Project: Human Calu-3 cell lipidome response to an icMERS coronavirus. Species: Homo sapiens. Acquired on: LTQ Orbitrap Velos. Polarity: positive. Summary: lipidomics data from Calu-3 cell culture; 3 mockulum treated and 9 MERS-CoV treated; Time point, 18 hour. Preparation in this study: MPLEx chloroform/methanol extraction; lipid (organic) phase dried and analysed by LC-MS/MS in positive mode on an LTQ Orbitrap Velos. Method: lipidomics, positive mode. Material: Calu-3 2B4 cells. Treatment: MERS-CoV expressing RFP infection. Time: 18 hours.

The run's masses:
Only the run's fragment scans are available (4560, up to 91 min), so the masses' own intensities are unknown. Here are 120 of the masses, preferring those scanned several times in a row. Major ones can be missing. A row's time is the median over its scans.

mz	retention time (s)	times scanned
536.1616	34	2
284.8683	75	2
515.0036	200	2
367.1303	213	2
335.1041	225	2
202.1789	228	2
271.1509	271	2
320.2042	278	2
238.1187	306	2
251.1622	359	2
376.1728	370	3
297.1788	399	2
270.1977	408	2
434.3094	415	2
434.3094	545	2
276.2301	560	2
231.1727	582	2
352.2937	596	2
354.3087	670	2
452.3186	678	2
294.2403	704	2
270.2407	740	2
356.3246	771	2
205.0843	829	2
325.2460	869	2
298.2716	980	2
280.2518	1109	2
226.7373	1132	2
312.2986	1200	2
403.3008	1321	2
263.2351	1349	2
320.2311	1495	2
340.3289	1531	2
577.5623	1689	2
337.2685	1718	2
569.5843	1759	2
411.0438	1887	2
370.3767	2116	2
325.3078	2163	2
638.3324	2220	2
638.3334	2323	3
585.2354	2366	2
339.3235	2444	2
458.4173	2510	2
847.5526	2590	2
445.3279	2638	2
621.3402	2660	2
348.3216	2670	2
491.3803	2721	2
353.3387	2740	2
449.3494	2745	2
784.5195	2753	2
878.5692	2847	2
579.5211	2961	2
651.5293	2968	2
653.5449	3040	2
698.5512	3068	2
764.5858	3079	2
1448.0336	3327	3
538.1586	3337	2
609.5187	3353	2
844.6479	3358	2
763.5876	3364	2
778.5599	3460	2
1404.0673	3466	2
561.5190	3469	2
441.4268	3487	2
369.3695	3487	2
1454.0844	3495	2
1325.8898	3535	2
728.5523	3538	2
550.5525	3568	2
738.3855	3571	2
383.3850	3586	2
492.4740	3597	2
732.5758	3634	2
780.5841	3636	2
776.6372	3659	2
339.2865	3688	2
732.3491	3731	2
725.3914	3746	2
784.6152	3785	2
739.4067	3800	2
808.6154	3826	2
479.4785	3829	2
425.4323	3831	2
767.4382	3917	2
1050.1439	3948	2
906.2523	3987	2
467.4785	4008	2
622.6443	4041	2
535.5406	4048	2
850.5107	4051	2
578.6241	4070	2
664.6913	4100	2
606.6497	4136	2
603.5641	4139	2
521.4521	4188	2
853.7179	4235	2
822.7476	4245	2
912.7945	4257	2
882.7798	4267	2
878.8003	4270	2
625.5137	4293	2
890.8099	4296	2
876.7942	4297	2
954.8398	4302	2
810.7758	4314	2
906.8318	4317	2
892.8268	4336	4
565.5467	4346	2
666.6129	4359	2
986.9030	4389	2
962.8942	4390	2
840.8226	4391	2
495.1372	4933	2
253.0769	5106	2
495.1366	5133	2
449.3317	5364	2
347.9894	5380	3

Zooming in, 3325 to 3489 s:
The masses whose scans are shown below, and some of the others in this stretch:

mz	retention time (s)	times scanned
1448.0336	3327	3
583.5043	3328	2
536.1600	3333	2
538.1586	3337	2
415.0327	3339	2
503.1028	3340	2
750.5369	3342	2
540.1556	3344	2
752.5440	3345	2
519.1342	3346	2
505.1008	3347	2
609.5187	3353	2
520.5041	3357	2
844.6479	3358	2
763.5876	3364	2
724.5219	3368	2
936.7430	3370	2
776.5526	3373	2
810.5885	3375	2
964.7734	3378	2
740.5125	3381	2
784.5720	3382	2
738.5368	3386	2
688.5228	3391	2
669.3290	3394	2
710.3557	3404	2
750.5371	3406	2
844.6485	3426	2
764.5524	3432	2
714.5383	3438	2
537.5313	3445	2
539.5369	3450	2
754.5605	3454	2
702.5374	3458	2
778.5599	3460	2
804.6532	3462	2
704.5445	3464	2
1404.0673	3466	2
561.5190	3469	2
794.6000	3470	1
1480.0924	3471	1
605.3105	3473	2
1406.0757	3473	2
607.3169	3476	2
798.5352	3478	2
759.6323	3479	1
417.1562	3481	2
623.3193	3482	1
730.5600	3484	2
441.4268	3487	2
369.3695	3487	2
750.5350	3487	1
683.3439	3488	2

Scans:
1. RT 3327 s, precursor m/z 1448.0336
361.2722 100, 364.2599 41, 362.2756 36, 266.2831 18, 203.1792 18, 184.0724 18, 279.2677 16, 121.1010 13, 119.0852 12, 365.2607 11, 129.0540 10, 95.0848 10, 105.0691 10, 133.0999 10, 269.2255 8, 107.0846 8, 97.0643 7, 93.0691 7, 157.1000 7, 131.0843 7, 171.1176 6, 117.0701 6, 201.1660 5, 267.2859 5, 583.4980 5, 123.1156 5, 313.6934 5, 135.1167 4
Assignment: Probably PE O-36:5, C41H74NO7P, as [2M+H]+. Another ion of the same compound would help confirm this.
Peak formulas, by exact mass: 364.2599 C18H39NO4P+; 361.2722 C23H37O3+; 279.2677 C19H35O+; 266.2831 C18H36N+; 203.1792 C15H23+; 184.0724 C5H15NO4P+; 157.1000 C12H13+; 135.1167 C10H15+; 133.0999 C10H13+; 131.0843 C10H11+; 129.0540 C6H9O3+; 123.1156 C9H15+; 121.1010 C9H13+; 119.0852 C9H11+; 117.0701 C9H9+; 107.0846 C8H11+; 105.0691 C8H9+; 97.0643 C6H9O+; 95.0848 C7H11+; 93.0691 C7H9+

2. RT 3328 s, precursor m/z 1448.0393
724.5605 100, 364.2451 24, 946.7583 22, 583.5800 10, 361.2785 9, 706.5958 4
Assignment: Ion formula probably C82H149N2O14P2+. Another ion of the same compound would help confirm this. Some main peaks are unassigned, so the spectrum may be mixed.

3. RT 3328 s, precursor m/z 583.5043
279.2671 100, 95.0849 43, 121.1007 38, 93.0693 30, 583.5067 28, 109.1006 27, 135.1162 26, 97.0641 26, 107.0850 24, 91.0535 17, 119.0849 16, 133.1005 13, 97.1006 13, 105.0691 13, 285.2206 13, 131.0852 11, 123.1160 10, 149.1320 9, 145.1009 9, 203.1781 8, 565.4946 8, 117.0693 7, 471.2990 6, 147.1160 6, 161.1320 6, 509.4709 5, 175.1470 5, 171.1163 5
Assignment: Ion formula probably C39H67O3+.
Peak formulas, by exact mass: 583.5067 C39H67O3+ precursor; 565.4946 C39H65O2+; 509.4709 C36H61O+; 285.2206 C20H29O+; 279.2671 C19H35O+; 203.1781 C15H23+; 175.1470 C13H19+; 171.1163 C13H15+; 161.1320 C12H17+; 149.1320 C11H17+; 147.1160 C11H15+; 145.1009 C11H13+; 135.1162 C10H15+; 133.1005 C10H13+; 131.0852 C10H11+; 123.1160 C9H15+; 121.1007 C9H13+; 119.0849 C9H11+; 117.0693 C9H9+; 109.1006 C8H13+; 107.0850 C8H11+; 105.0691 C8H9+; 97.1006 C7H13+; 97.0641 C6H9O+; 95.0849 C7H11+; 93.0693 C7H9+; 91.0535 C7H7+

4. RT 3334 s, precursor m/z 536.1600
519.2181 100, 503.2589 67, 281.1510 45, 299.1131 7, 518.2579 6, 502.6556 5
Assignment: Likely siloxane background ion. A better scan would help confirm this.

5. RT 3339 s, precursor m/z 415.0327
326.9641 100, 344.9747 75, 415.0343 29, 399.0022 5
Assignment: Likely inorganic or metal-containing ion.

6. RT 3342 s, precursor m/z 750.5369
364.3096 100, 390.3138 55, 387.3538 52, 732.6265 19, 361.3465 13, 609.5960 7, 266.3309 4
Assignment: Ion formula probably C43H77NO7P+. A better scan would help confirm this.
Peak formulas, by exact mass: 390.3138 C28H40N+; 361.3465 C25H45O+

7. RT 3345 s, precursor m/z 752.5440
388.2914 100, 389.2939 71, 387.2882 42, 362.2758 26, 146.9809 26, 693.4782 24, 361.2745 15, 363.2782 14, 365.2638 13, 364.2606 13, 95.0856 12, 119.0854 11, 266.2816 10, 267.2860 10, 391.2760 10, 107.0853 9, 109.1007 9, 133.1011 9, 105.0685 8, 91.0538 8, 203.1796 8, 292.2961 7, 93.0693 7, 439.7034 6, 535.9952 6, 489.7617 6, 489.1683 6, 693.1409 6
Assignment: Low-mass fragments fit 133.1011 C10H13+, 119.0854 C9H11+, 109.1007 C8H13+, 107.0853 C8H11+, 95.0856 C7H11+, 93.0693 C7H9+, 91.0538 C7H7+.

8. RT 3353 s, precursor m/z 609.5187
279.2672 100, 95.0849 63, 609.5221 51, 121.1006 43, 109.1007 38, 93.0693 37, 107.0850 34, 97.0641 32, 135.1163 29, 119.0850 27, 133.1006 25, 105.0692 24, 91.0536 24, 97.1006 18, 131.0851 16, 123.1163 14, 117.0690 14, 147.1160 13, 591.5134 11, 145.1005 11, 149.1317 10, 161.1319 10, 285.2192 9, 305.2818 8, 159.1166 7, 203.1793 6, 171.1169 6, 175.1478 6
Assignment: Tentative formulas, best first: C41H69O3+, score 0.85. If right, neutral C41H68O3, [M+H]+. Under C41H69O3+: assigned product ions: 591.5134 C41H67O2+, 305.2818 C21H37O+, 285.2192 C20H29O+, 279.2672 C19H35O+, 203.1793 C15H23+, 175.1478 C13H19+, 171.1169 C13H15+, 161.1319 C12H17+, 159.1166 C12H15+, 149.1317 C11H17+, 147.1160 C11H15+, 145.1005 C11H13+, 135.1163 C10H15+, 133.1006 C10H13+, 131.0851 C10H11+, 123.1163 C9H15+, 121.1006 C9H13+, 119.0850 C9H11+, 117.0690 C9H9+, 109.1007 C8H13+, 107.0850 C8H11+, 105.0692 C8H9+, 97.1006 C7H13+, 97.0641 C6H9O+, 95.0849 C7H11+, 93.0693 C7H9+, 91.0536 C7H7+.

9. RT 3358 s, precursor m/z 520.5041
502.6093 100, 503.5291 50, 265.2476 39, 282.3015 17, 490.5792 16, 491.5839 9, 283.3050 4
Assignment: Likely inorganic or metal-containing ion.

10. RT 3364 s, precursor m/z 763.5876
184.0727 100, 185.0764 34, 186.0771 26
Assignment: Ion formula probably C41H84N2O8P+.
Peak formulas, by exact mass: 184.0727 C5H15NO4P+

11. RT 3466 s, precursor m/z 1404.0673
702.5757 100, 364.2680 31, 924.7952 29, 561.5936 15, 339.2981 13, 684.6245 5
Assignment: Ion formula C78H153N2O14P2+; adduct and structure open. Another ion of the same compound would help confirm this. Some main peaks are unassigned, so the spectrum may be mixed.

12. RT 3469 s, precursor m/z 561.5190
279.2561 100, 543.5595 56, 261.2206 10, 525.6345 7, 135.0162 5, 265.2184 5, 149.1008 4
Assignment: Ion formula probably C37H69O3+. A better scan would help confirm this. Some main peaks are unassigned, so the spectrum may be mixed.

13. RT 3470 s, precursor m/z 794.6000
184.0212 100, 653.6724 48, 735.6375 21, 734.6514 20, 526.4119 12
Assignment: Ion formula probably C46H85NO7P+. A better scan would help confirm this. Some main peaks are unassigned, so the spectrum may be mixed.

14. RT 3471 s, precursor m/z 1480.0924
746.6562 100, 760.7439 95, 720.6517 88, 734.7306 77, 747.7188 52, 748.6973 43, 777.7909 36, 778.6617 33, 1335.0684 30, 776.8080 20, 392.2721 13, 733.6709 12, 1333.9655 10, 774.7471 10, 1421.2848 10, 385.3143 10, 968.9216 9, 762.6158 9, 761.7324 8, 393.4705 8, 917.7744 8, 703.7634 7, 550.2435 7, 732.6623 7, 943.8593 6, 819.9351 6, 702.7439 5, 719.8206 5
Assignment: Ion formula probably C84H157N2O14P2+. Another ion of the same compound would help confirm this. Some main peaks are unassigned, so the spectrum may be mixed.

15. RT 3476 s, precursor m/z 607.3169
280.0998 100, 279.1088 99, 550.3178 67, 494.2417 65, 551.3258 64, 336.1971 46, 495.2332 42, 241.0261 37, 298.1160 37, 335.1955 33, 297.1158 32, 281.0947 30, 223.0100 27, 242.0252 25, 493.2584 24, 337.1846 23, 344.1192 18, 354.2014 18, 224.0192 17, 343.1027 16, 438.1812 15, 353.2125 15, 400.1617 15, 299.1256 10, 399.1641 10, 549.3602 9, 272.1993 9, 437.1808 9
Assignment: Ion formula probably C33H51O6P2+. What was isolated is the M+2 isotope of that ion.

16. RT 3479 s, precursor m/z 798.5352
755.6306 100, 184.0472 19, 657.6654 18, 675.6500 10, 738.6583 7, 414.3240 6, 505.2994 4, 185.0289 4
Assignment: Ion formula C45H78NNaO7P+; adduct and structure open. A better scan would help confirm this. Some main peaks are unassigned, so the spectrum may be mixed.

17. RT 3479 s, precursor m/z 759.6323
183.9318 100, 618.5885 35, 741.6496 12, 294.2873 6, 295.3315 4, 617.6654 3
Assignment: Ion formula probably C43H88N2O6P+. A better scan would help confirm this. Some main peaks are unassigned, so the spectrum may be mixed.

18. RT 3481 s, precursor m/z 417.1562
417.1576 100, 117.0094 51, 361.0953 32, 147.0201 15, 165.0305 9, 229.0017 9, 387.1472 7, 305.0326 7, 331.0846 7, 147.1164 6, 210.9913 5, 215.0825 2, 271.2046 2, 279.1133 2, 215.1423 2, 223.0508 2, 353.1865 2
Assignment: [M+H]+ of C19H30O6P2; best candidate, uncertain: CC(C)(C)c1ccc(OP2OCC3(COP(O)OC3)CO2)c(C(C)(C)C)c1.
Peak formulas, by exact mass: 417.1576 C19H31O6P2+ precursor; 387.1472 C18H29O5P2+; 361.0953 C15H23O6P2+; 331.0846 C14H21O5P2+; 305.0326 C11H15O6P2+; 229.0017 C5H11O6P2+; 210.9913 C5H9O5P2+; 147.1164 C11H15+; 147.0201 C5H8O3P+
Chance of each structure for C19H30O6P2 [M+H]+: CC(C)(C)c1ccc(OP2OCC3(COP(O)OC3)CO2)c(C(C)(C)C)c1, p=57%; CC(C)(C)c1cccc(C(C)(C)C)c1OP1OCC2(COP(O)OC2)CO1 (in silico), p=3%; something else, p=40%

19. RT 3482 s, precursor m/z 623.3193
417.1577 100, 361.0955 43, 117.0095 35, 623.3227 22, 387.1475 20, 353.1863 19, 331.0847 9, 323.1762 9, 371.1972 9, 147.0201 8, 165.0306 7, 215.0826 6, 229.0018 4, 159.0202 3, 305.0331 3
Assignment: Tentative formulas, best first: C33H53O7P2+, score 0.17.

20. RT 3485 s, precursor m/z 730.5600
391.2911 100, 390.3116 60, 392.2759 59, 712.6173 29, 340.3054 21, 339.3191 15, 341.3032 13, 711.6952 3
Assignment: Ion formula probably C41H79NO7P+. What was isolated is the M+2 isotope of that ion.

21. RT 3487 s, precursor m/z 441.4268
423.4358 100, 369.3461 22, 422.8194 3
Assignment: Ion formula probably C28H57O3+. Another ion of the same compound would help confirm this. Some main peaks are unassigned, so the spectrum may be mixed.

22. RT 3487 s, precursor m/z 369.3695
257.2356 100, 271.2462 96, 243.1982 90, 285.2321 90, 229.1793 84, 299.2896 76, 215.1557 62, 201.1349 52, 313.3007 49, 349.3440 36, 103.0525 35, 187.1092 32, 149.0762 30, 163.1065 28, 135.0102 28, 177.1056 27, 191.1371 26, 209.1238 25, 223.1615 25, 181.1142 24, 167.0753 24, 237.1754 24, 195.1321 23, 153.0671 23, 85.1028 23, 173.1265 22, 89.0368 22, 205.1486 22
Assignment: Ion formula probably C24H49O2+. A better scan would help confirm this. Some main peaks are unassigned, so the spectrum may be mixed.

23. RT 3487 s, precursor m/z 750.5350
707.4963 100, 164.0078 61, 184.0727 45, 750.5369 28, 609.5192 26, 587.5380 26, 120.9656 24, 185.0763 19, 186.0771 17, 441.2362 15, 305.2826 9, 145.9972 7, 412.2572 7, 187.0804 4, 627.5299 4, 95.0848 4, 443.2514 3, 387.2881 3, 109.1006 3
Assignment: Ion formula C41H78NNaO7P+; adduct and structure open. A better scan would help confirm this.
Peak formulas, by exact mass: 750.5369 C41H78NNaO7P+ precursor; 707.4963 C39H73NaO7P+; 609.5192 C39H70NaO3+; 587.5380 C39H71O3+; 441.2362 C21H39NaO6P+; 412.2572 C20H40NNaO4P+; 305.2826 C21H37O+; 164.0078 C2H8NNaO4P+; 145.9972 C2H6NNaO3P+

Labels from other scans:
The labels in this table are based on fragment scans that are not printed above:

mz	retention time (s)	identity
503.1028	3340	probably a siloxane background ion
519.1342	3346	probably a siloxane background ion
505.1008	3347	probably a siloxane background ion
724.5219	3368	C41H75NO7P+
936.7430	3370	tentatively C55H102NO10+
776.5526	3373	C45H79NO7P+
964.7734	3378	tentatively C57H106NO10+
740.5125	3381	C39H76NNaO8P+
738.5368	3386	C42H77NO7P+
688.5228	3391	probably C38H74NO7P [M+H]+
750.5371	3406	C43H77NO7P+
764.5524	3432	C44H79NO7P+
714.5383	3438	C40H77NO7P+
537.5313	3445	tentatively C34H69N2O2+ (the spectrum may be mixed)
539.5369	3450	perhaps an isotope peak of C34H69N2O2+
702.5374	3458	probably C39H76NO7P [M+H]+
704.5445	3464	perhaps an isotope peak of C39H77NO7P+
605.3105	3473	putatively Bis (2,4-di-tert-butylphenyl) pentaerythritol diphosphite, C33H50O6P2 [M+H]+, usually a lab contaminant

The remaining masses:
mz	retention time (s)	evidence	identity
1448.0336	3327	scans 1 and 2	likely PE O-36:5, C41H74NO7P [2M+H]+
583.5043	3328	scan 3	tentatively C39H67O3+
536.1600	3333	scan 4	probably a siloxane background ion
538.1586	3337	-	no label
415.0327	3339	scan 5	probably an inorganic or metal-containing ion
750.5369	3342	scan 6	tentatively C43H77NO7P+
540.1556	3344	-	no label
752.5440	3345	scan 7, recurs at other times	no label (perhaps background, or a peak's tail)
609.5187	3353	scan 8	no label
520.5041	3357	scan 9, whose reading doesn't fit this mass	no label
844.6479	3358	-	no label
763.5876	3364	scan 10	tentatively C41H84N2O8P+
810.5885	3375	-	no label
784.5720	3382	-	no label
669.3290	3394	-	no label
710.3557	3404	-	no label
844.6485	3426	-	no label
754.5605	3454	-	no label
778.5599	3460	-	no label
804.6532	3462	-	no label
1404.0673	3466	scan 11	probably C78H153N2O14P2+ (the spectrum may be mixed)
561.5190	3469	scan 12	tentatively C37H69O3+ (the spectrum may be mixed)
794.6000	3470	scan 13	tentatively C46H85NO7P+ (the spectrum may be mixed)
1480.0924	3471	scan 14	tentatively C84H157N2O14P2+ (the spectrum may be mixed)
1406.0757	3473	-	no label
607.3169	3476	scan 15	perhaps an isotope peak of C33H51O6P2+
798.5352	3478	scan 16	probably C45H78NNaO7P+ (the spectrum may be mixed)
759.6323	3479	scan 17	tentatively C43H88N2O6P+ (the spectrum may be mixed)
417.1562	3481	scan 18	tentatively CC(C)(C)c1ccc(OP2OCC3(COP(O)OC3)CO2)c(C(C)(C)C)c1, C19H30O6P2 [M+H]+, usually a lab contaminant
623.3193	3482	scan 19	no label
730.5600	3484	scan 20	perhaps an isotope peak of C41H79NO7P+
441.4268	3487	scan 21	tentatively C28H57O3+ (the spectrum may be mixed)
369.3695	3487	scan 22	tentatively C24H49O2+ (the spectrum may be mixed)
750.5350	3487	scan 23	probably C41H78NNaO7P+
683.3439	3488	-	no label